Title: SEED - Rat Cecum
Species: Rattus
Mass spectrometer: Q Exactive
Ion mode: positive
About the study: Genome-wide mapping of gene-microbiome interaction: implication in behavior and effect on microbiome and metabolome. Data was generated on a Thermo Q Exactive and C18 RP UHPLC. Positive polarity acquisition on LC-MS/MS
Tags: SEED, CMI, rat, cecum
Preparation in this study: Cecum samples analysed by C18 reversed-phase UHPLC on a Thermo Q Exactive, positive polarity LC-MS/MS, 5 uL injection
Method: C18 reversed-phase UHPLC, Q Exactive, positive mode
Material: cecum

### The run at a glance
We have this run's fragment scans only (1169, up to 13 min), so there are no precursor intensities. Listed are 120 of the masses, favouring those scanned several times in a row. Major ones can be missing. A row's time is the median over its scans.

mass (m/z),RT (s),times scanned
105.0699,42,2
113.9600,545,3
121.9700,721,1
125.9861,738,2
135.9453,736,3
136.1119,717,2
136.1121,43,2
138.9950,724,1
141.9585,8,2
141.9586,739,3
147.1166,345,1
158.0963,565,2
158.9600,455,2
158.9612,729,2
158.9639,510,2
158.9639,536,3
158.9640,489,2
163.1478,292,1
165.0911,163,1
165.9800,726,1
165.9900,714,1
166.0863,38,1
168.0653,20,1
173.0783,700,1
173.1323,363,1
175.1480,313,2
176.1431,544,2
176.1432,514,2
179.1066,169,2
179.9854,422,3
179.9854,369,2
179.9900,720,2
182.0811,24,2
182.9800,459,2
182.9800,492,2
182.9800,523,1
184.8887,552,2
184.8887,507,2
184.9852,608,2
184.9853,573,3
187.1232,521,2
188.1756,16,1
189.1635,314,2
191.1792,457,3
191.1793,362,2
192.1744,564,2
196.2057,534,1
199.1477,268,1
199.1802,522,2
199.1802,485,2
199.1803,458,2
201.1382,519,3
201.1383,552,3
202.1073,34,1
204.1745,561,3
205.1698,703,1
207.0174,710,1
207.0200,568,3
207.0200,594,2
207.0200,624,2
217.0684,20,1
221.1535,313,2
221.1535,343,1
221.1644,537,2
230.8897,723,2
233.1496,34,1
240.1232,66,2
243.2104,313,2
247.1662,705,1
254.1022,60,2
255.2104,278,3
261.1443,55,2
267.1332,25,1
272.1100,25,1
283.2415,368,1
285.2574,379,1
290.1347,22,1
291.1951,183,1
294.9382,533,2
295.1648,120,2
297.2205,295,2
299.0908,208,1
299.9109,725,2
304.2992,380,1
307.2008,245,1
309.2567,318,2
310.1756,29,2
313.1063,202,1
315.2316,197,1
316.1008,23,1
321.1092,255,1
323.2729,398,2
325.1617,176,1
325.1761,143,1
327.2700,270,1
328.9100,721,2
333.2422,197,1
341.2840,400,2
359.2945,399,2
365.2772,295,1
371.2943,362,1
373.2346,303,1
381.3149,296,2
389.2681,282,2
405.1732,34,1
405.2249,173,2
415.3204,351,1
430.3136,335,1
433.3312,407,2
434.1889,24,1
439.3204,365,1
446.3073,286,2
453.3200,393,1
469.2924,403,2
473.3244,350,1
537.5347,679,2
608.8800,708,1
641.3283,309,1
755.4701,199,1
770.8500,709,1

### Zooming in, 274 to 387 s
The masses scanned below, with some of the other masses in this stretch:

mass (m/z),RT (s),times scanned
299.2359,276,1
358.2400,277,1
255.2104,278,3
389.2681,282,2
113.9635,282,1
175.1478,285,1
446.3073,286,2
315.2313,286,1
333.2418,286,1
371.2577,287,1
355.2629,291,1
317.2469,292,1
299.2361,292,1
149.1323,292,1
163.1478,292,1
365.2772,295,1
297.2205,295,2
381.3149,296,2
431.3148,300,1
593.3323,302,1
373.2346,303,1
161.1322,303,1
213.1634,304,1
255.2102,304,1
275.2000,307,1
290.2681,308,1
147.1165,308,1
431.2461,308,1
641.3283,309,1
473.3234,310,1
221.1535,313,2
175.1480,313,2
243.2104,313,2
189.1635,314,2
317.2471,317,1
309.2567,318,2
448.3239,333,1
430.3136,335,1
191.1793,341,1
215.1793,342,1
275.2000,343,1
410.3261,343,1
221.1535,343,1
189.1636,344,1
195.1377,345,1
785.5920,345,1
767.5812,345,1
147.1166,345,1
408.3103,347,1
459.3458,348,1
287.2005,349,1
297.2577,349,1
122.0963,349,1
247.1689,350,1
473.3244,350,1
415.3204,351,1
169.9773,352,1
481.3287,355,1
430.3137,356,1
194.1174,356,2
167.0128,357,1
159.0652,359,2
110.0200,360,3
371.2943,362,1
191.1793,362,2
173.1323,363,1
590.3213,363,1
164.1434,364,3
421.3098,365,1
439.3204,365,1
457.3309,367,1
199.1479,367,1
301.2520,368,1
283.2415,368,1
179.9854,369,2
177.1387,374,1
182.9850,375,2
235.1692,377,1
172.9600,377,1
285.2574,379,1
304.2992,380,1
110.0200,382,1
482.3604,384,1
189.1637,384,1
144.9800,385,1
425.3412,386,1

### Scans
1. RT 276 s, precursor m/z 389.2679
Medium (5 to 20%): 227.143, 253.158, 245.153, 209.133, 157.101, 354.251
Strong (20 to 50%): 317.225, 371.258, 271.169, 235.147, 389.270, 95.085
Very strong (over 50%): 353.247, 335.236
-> Composition C24H37O4+; not identified further. (p = 1.00).
Peak formulas, by exact mass:
- 95.085: C7H11+
- 157.101: C12H13+
- 209.133: C16H17+
- 227.143: C16H19O+ (loss of C8H18O3)
- 245.153: C16H21O2+ (loss of C8H16O2)
- 271.169: C18H23O2+ (loss of C6H14O2)
- 317.225: C24H29+
- 335.236: C24H31O+ (loss of 3 H2O)
- 353.247: C24H33O2+ (loss of 2 H2O)
- 371.258: C24H35O3+ (loss of H2O)
- 389.270: precursor

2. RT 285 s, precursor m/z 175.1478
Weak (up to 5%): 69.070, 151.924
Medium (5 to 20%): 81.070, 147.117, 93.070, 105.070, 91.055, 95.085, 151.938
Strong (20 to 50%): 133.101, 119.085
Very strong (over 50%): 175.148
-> Composition C13H19+; not identified further. (p = 1.00).
Peak formulas, by exact mass:
- 69.070: C5H9+ (loss of C8H10)
- 81.070: C6H9+ (loss of C7H10)
- 91.055: C7H7+ (loss of C6H12)
- 93.070: C7H9+ (loss of C6H10)
- 95.085: C7H11+ (loss of C6H8)
- 105.070: C8H9+ (loss of C5H10)
- 119.085: C9H11+ (loss of C4H8)
- 133.101: C10H13+ (loss of C3H6)
- 147.117: C11H15+ (loss of C2H4)
- 175.148: precursor

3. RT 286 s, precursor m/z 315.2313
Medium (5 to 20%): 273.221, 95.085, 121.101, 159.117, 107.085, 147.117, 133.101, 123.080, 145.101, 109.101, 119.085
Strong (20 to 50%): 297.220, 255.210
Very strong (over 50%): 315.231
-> Composition C21H31O2+; not identified further. (p = 1.00).
Peak formulas, by exact mass:
- 95.085: C7H11+
- 107.085: C8H11+
- 109.101: C8H13+
- 119.085: C9H11+ (loss of C12H20O2)
- 121.101: C9H13+ (loss of C12H18O2)
- 123.080: C8H11O+ (loss of C13H20O)
- 133.101: C10H13+ (loss of C11H18O2)
- 145.101: C11H13+ (loss of C10H18O2)
- 147.117: C11H15+ (loss of C10H16O2)
- 159.117: C12H15+ (loss of C9H16O2)
- 255.210: C19H27+ (loss of C2H4O2)
- 273.221: C19H29O+ (loss of C2H2O)
- 297.220: C21H29O+ (loss of H2O)
- 315.231: precursor

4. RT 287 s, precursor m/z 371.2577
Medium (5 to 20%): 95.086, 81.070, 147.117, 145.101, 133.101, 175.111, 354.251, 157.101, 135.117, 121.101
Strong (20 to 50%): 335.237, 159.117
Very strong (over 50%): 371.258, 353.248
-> Composition C24H35O3+; not identified further. (p = 1.00).
Peak formulas, by exact mass:
- 81.070: C6H9+
- 95.086: C7H11+
- 121.101: C9H13+
- 133.101: C10H13+
- 135.117: C10H15+
- 145.101: C11H13+
- 147.117: C11H15+
- 157.101: C12H13+
- 159.117: C12H15+
- 175.111: C12H15O+ (loss of C12H20O2)
- 335.237: C24H31O+ (loss of 2 H2O)
- 353.248: C24H33O2+ (loss of H2O)
- 371.258: precursor

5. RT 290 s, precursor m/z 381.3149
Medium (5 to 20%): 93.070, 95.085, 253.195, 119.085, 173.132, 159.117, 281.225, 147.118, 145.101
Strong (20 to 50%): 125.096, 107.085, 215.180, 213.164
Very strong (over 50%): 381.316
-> Composition C27H41O+; not identified further. (p = 1.00). Class: Steroids and steroid derivatives.
Peak formulas, by exact mass:
- 93.070: C7H9+
- 95.085: C7H11+
- 107.085: C8H11+
- 119.085: C9H11+
- 125.096: C8H13O+
- 145.101: C11H13+
- 147.118: C11H15+
- 159.117: C12H15+
- 173.132: C13H17+
- 213.164: C16H21+ (loss of C11H20O)
- 215.180: C16H23+ (loss of C11H18O)
- 253.195: C19H25+ (loss of C8H16O)
- 381.316: precursor

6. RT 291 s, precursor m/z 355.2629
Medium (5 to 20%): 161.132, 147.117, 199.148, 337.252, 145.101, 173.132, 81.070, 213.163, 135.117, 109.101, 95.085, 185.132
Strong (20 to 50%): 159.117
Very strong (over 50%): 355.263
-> Composition C24H35O2+; not identified further. Possibly formed in the source. (p = 1.00).
Peak formulas, by exact mass:
- 81.070: C6H9+
- 95.085: C7H11+
- 109.101: C8H13+
- 135.117: C10H15+
- 145.101: C11H13+
- 147.117: C11H15+
- 159.117: C12H15+ (loss of C12H20O2)
- 161.132: C12H17+ (loss of C12H18O2)
- 173.132: C13H17+ (loss of C11H18O2)
- 185.132: C14H17+ (loss of C10H18O2)
- 199.148: C15H19+ (loss of C9H16O2)
- 213.163: C16H21+ (loss of C8H14O2)
- 337.252: C24H33O+ (loss of H2O)
- 355.263: precursor

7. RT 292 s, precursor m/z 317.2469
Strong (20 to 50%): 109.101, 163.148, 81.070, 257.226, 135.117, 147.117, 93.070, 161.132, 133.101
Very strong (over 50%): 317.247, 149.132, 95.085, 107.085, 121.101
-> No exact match. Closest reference: a known compound, CC(CC(=O)O)C1CCC2C3CC(O)C4CC(O)CCC4(C)C3CCC12C ([M+H-2H2O]+ 343.2632), shifted by -26.0157 (-C2H2). 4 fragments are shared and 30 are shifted. That gives C21H33O2+. The link is tentative.
Peak formulas, by exact mass:
- 81.070: C6H9+
- 93.070: C7H9+
- 95.085: C7H11+
- 107.085: C8H11+
- 109.101: C8H13+
- 121.101: C9H13+ (loss of C12H20O2)
- 133.101: C10H13+ (loss of C11H20O2)
- 135.117: C10H15+ (loss of C11H18O2)
- 147.117: C11H15+ (loss of C10H18O2)
- 149.132: C11H17+ (loss of C10H16O2)
- 161.132: C12H17+ (loss of C9H16O2)
- 163.148: C12H19+ (loss of C9H14O2)
- 257.226: C19H29+ (loss of C2H4O2)
- 317.247: precursor

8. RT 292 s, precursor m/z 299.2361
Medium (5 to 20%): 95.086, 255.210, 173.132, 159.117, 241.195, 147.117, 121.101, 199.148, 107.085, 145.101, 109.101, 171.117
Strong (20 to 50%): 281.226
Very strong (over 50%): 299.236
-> Composition C21H31O+; not identified further. (p = 1.00).
Peak formulas, by exact mass:
- 95.086: C7H11+
- 107.085: C8H11+ (loss of C13H20O)
- 109.101: C8H13+ (loss of C13H18O)
- 121.101: C9H13+ (loss of C12H18O)
- 145.101: C11H13+ (loss of C10H18O)
- 147.117: C11H15+ (loss of C10H16O)
- 159.117: C12H15+ (loss of C9H16O)
- 171.117: C13H15+ (loss of C8H16O)
- 173.132: C13H17+ (loss of C8H14O)
- 199.148: C15H19+ (loss of C6H12O)
- 241.195: C18H25+ (loss of C3H6O)
- 255.210: C19H27+ (loss of C2H4O)
- 281.226: C21H29+ (loss of H2O)
- 299.236: precursor

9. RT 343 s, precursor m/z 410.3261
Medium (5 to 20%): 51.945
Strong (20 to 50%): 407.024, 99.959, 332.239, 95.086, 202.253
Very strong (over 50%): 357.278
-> Likely formula C24H40O4 ([M+NH4]+, ion C24H44NO4+). (p = 0.70).
Peak formulas, by exact mass:
- 95.086: C7H11+
- 357.278: C24H37O2+ (loss of 2 H2O + NH3)
Possible structures for C24H40O4 [M+NH4]+ (probability):
- Hyodeoxycholic acid, CC(CCC(=O)O)C1CCC2C3CC(O)C4CC(O)CCC4(C)C3CCC12C (29%)
- Isodeoxycholic acid, CC(CCC(=O)O)C1CCC2C3C(O)CC4CCCCC4(C)C3CC(O)C12C (4%)
- CCCC(C)C1C(O)(O)CC2C3CCC4CCCCC4(C(=O)O)C3CCC21C (4%)
- CC1C(O)C2C3CCC(CCCC(=O)O)C3(C)CCC2C2(C)CCC(O)CC12 (3%)
- Deoxycholic acid, CC(CCC(=O)O)C1CCC2C3CCC4CC(O)CCC4(C)C3CC(O)C12C (3%)
- none of these (57%)

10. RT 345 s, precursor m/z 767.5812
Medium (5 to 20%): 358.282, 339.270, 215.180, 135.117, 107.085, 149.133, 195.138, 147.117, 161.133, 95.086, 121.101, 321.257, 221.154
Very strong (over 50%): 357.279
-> Tentatively CC(CCC(=O)OC1CCC2(C)C(CCC3C2CC(O)C2(C)C(C(C)CCC(=O)O)CCC32)C1)C1CCC2C3CCC4CC(O)CCC4(C)C3CC(O)C12C or a related isomer (C48H78O7, [M+H]+). (p = 0.51).
Peak formulas, by exact mass:
- 95.086: C7H11+
- 107.085: C8H11+
- 121.101: C9H13+
- 135.117: C10H15+
- 147.117: C11H15+
- 149.133: C11H17+
- 161.133: C12H17+
- 195.138: C12H19O2+
- 215.180: C16H23+
- 221.154: C14H21O2+
- 321.257: C24H33+
- 339.270: C24H35O+
- 357.279: C24H37O2+

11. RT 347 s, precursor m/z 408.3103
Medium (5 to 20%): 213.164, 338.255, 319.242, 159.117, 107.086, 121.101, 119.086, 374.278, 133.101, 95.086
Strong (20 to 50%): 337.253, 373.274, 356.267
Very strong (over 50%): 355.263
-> Tentatively 7alpha-hydroxy-3-oxo-5beta-cholan-24-oate, CC(CCC(=O)O)C1CCC2C3C(O)CC4CC(=O)CCC4(C)C3CCC12C or a related isomer (C24H38O4, [M+NH4]+). (p = 0.68).
Peak formulas, by exact mass:
- 95.086: C7H11+
- 107.086: C8H11+
- 119.086: C9H11+
- 121.101: C9H13+
- 133.101: C10H13+
- 159.117: C12H15+
- 213.164: C16H21+
- 319.242: C24H31+
- 337.253: C24H33O+
- 355.263: C24H35O2+ (loss of 2 H2O + NH3)
- 373.274: C24H37O3+ (loss of H2O + NH3)

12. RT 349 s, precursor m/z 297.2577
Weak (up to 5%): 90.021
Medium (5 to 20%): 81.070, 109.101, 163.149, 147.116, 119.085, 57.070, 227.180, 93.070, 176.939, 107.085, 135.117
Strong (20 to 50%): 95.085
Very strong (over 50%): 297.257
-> Best ion formula, uncertain: C22H33+. (p = 0.76).
Peak formulas, by exact mass:
- 57.070: C4H9+
- 81.070: C6H9+
- 93.070: C7H9+
- 95.085: C7H11+
- 107.085: C8H11+ (loss of C14H22)
- 109.101: C8H13+ (loss of C14H20)
- 119.085: C9H11+ (loss of C13H22)
- 135.117: C10H15+ (loss of C12H18)
- 147.116: C11H15+ (loss of C11H18)
- 163.149: C12H19+ (loss of C10H14)
- 227.180: C17H23+ (loss of C5H10)
- 297.257: precursor

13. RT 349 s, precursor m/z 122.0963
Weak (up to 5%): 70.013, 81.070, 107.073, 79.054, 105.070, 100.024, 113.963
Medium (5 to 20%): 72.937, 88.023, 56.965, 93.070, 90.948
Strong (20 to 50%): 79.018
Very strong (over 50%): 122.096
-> Likely formula C8H11N ([M+H]+, ion C8H12N+).

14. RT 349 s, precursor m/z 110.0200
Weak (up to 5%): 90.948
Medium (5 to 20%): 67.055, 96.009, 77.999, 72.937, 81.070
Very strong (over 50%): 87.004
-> No annotation.

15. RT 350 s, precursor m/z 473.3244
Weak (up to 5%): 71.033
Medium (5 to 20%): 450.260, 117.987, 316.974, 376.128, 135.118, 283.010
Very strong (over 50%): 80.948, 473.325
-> Best ion formula, uncertain: C29H45O5+. A better scan would help confirm this. Some main peaks are unassigned, so the spectrum may be mixed.

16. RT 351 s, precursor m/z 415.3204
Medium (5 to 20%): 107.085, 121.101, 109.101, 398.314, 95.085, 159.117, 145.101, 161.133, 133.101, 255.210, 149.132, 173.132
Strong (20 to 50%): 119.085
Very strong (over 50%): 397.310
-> Tentatively trihydroxycholestanoic acid, CC(CCCC(C)C1CCC2C3C(O)CC4CC(O)CCC4(C)C3CC(O)C12C)C(=O)O or a related isomer (C27H46O5, [M+H-2H2O]+). (p = 0.64).
Peak formulas, by exact mass:
- 95.085: C7H11+
- 107.085: C8H11+
- 109.101: C8H13+
- 119.085: C9H11+
- 121.101: C9H13+
- 133.101: C10H13+
- 145.101: C11H13+
- 149.132: C11H17+
- 159.117: C12H15+
- 161.133: C12H17+
- 173.132: C13H17+
- 255.210: C19H27+ (loss of C8H16O3)
- 397.310: C27H41O2+ (loss of H2O)
Possible structures for C27H46O5 [M+H-2H2O]+ (probability):
- trihydroxycholestanoic acid, CC(CCCC(C)C1CCC2C3C(O)CC4CC(O)CCC4(C)C3CC(O)C12C)C(=O)O (16%)
- CCC1C(O)C2C(CC(O)C3(C)C(C(C)CC(C)C(=O)O)CCC23)C2(C)CCC(O)CC12 (3%)
- none of these (81%)

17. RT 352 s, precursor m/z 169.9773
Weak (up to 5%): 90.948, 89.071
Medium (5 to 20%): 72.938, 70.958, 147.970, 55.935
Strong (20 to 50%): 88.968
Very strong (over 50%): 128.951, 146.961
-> Likely inorganic or metal-containing ion. (p = 0.80)

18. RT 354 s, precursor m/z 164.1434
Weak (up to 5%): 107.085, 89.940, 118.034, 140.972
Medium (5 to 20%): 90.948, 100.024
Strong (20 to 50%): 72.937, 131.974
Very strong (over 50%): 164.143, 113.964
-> Likely inorganic or metal-containing ion. (p = 0.80)

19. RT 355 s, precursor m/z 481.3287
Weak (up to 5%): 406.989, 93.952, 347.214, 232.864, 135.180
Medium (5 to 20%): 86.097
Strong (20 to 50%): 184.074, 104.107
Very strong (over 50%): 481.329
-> By mass alone: 104.107 C5H14NO+, 86.097 C5H12N+. Possible markers: 104.107 (choline).

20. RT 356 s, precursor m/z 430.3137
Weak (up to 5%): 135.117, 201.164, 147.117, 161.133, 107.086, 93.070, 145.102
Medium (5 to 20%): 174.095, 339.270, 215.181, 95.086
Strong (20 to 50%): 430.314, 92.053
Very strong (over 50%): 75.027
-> Likely formula C27H47NO3S ([M+H-2H2O]+, ion C27H44NOS+). (p = 0.79).
Peak formulas, by exact mass:
- 75.027: C3H7S+
- 92.053: C3H10NS+
- 95.086: C7H11+
- 135.117: C10H15+
- 174.095: C8H16NOS+
- 201.164: C15H21+
- 339.270: C21H39OS+ (loss of C6H5N)
- 430.314: precursor
Possible structures for C27H47NO3S [M+H-2H2O]+ (probability):
- CSCCNC(=O)CCC(C)C1CCC2C3C(O)CC4CC(O)CCC4(C)C3CCC12C (24%)
- CSCCNC(=O)CCC(C)C1CCC2C3CC(O)C4CC(O)CCC4(C)C3CCC12C (in silico) (11%)
- CSCCNC(=O)CCC(C)C1CCC2C3CCC4CC(O)CCC4(C)C3CC(O)C12C (4%)
- none of these (61%)

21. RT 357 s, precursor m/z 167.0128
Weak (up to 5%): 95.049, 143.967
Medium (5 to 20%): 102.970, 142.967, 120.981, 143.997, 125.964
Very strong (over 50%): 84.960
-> Likely inorganic or metal-containing ion. (p = 0.80)

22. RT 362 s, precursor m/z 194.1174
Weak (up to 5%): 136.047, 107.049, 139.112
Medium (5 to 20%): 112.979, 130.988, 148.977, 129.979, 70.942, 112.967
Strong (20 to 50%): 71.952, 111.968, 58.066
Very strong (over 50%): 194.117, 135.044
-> Likely formula C11H16NO2 ([M]+, ion C11H16NO2+).

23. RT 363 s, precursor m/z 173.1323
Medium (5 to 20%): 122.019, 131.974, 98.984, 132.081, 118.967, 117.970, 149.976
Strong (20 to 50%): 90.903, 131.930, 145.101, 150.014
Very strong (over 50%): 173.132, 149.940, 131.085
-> Best ion formula, uncertain: C13H17+.

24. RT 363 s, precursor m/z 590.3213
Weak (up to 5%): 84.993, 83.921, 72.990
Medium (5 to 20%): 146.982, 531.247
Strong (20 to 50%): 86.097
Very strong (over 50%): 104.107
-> Tentatively the lipid LPC 22:6 (C30H50NO7P, [M+Na]+). (p = 0.60).
Peak formulas, by exact mass:
- 84.993: C3HO3+
- 86.097: C5H12N+
- 104.107: C5H14NO+
- 146.982: C2H5NaO4P+
- 531.247: C27H41NaO7P+ (loss of C3H9N)

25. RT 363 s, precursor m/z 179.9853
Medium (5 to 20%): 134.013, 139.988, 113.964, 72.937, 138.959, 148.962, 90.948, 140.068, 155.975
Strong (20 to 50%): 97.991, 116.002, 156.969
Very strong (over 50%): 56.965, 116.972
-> Likely inorganic or metal-containing ion. (p = 0.80)

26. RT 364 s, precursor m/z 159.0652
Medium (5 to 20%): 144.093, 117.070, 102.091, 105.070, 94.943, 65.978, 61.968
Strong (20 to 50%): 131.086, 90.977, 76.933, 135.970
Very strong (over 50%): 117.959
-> Likely inorganic or metal-containing ion. A better scan would help confirm this. (p = 0.78)

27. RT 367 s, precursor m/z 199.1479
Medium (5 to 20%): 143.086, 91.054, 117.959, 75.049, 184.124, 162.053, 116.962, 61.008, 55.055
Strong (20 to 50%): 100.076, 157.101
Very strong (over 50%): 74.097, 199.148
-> Best ion formula, uncertain: C15H19+.

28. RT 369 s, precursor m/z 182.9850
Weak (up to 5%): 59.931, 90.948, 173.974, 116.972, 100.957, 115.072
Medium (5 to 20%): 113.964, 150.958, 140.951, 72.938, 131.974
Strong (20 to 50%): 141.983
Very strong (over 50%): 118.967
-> Likely inorganic or metal-containing ion. (p = 0.80)

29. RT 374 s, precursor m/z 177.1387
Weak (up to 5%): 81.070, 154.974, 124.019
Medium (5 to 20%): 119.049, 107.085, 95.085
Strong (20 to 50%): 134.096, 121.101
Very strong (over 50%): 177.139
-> Likely formula C11H16N2 ([M+H]+, ion C11H17N2+). (p = 0.88).
Peak formulas, by exact mass:
- 81.070: C6H9+ (loss of C5H8N2)
- 95.085: C7H11+ (loss of C4H6N2)
- 107.085: C8H11+ (loss of C3H6N2)
- 121.101: C9H13+ (loss of C2H4N2)
- 134.096: C9H12N+ (loss of C2H5N)
- 177.139: precursor
Possible structures for C11H16N2 [M+H]+ (probability):
- 1-(3-Methylphenyl)piperazine, Cc1cccc(N2CCNCC2)c1 (10%)
- 1-(4-methylphenyl)piperazine, Cc1ccc(N2CCNCC2)cc1 (6%)
- Ortho-Methylphenylpiperazine, Cc1ccccc1N1CCNCC1 (4%)
- none of these (80%)

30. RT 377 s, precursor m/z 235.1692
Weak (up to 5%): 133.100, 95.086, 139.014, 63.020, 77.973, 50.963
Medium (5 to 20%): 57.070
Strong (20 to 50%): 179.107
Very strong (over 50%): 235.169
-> Likely 3,5-Ditert-butyl-4-hydroxybenzaldehyde, CC(C)(C)c1cc(C=O)cc(C(C)(C)C)c1O (C15H22O2, [M+H]+). (p = 0.86).
Peak formulas, by exact mass:
- 57.070: C4H9+ (piece *C(C)(C)C)
- 95.086: C7H11+ (loss of C8H12O2)
- 133.100: C10H13+ (loss of C5H10O2)
- 179.107: C11H15O2+ (piece *c1cc(C=O)cc(C(C)(C)C)c1O)
- 235.169: precursor
Possible structures for C15H22O2 [M+H]+ (probability):
- 3,5-Ditert-butyl-4-hydroxybenzaldehyde, CC(C)(C)c1cc(C=O)cc(C(C)(C)C)c1O (86%)
- 3,5-Di-tert-butylsalicylaldehyde, CC(C)(C)c1cc(C=O)c(O)c(C(C)(C)C)c1 (6%)
- none of these (8%)

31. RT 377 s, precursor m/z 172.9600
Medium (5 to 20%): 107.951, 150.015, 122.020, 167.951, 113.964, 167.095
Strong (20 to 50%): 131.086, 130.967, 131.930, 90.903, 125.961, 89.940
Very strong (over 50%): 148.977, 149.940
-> Likely inorganic or metal-containing ion. (p = 0.80)

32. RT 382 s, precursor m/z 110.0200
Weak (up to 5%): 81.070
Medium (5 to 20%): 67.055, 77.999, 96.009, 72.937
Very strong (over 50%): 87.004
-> Likely inorganic or metal-containing ion. A better scan would help confirm this. (p = 0.90)

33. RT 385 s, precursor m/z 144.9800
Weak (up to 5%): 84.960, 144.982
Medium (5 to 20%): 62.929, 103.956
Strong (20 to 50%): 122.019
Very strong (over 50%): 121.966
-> Likely inorganic or metal-containing ion. (p = 0.80)

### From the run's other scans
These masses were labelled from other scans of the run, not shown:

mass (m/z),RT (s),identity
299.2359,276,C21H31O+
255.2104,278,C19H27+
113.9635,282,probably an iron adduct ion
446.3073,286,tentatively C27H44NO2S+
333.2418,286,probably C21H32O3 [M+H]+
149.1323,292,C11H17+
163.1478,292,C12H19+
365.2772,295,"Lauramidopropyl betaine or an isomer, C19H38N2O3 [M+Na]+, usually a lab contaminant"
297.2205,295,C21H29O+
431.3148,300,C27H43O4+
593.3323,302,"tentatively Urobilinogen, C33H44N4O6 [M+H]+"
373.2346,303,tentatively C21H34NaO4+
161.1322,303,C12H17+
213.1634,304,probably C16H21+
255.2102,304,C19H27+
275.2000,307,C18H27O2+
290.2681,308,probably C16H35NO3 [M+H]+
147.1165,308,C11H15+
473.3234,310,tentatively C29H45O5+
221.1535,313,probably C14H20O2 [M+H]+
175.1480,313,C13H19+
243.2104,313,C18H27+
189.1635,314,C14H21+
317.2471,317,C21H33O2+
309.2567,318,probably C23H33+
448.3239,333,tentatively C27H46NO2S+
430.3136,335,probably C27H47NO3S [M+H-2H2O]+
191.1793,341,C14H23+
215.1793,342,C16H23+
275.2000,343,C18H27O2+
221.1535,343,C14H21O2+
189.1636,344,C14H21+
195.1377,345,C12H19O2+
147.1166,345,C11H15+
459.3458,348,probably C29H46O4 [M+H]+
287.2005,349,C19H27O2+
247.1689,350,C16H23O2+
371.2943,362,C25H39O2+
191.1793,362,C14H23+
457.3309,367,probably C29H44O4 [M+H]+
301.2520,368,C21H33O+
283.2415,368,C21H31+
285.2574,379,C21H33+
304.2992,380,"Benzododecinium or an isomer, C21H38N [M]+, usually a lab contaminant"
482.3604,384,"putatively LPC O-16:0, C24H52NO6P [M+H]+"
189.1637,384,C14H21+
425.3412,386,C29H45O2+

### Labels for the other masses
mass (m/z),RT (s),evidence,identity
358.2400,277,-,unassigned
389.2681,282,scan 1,C24H37O4+
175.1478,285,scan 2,C13H19+
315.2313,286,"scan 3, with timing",probably [M+H-H2O]+ of the molecule that gives 333.2418 (C21H32O3)
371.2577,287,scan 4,C24H35O3+
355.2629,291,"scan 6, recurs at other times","C24H35O2+ (perhaps background, or a peak's tail)"
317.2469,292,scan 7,C21H33O2+
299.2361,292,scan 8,C21H31O+
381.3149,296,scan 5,C27H41O+
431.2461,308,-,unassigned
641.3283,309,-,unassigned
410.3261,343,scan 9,probably C24H40O4 [M+NH4]+
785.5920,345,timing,probably [2M+H]+ of the molecule that gives 410.3261 (C24H40O4)
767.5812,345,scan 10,"tentatively CC(CCC(=O)OC1CCC2(C)C(CCC3C2CC(O)C2(C)C(C(C)CCC(=O)O)CCC32)C1)C1CCC2C3CCC4CC(O)CCC4(C)C3CC(O)C12C or an isomer, C48H78O7 [M+H]+"
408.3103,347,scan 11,"tentatively 7alpha-hydroxy-3-oxo-5beta-cholan-24-oate or an isomer, C24H38O4 [M+NH4]+"
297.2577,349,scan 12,tentatively C22H33+
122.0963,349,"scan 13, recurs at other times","probably C8H11N [M+H]+ (perhaps background, or a peak's tail)"
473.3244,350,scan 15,tentatively C29H45O5+ (the spectrum may be mixed)
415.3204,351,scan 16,"tentatively trihydroxycholestanoic acid or an isomer, C27H46O5 [M+H-2H2O]+"
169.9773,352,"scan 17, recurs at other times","probably an inorganic or metal-containing ion (perhaps background, or a peak's tail)"
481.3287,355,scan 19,unassigned
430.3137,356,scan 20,probably C27H47NO3S [M+H-2H2O]+
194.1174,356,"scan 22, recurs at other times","probably C11H16NO2 [M]+ (perhaps background, or a peak's tail)"
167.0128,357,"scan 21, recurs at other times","probably an inorganic or metal-containing ion (perhaps background, or a peak's tail)"
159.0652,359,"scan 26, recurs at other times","probably an inorganic or metal-containing ion (perhaps background, or a peak's tail)"
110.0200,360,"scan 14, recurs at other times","unassigned (perhaps background, or a peak's tail)"
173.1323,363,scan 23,tentatively C13H17+
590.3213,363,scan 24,"tentatively LPC 22:6, C30H50NO7P [M+Na]+"
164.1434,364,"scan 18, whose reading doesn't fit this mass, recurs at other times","unassigned (perhaps background, or a peak's tail)"
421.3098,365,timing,probably [M+H-2H2O]+ of the molecule that gives 457.3309 (C29H44O4)
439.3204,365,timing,probably [M+H-H2O]+ of the molecule that gives 457.3309 (C29H44O4)
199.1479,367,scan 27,tentatively C15H19+
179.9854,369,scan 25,probably an inorganic or metal-containing ion
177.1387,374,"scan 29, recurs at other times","probably C11H16N2 [M+H]+ (perhaps background, or a peak's tail)"
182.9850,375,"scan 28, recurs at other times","probably an inorganic or metal-containing ion (perhaps background, or a peak's tail)"
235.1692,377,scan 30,"likely 3,5-Ditert-butyl-4-hydroxybenzaldehyde, C15H22O2 [M+H]+, usually a lab contaminant"
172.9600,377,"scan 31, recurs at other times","probably an inorganic or metal-containing ion (perhaps background, or a peak's tail)"
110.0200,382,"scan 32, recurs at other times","probably an inorganic or metal-containing ion (perhaps background, or a peak's tail)"
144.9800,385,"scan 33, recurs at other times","probably an inorganic or metal-containing ion (perhaps background, or a peak's tail)"

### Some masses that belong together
- At 286 s, 2 masses probably come from one molecule, C21H32O3: 333.2418 [M+H]+ and 315.2313 [M+H-H2O]+.
- At 343 s, 2 masses probably come from one molecule, C24H40O4: 410.3261 [M+NH4]+ and 785.5920 [2M+H]+.
- At 367 s, 3 masses probably come from one molecule, C29H44O4: 457.3309 [M+H]+, 439.3204 [M+H-H2O]+ and 421.3098 [M+H-2H2O]+.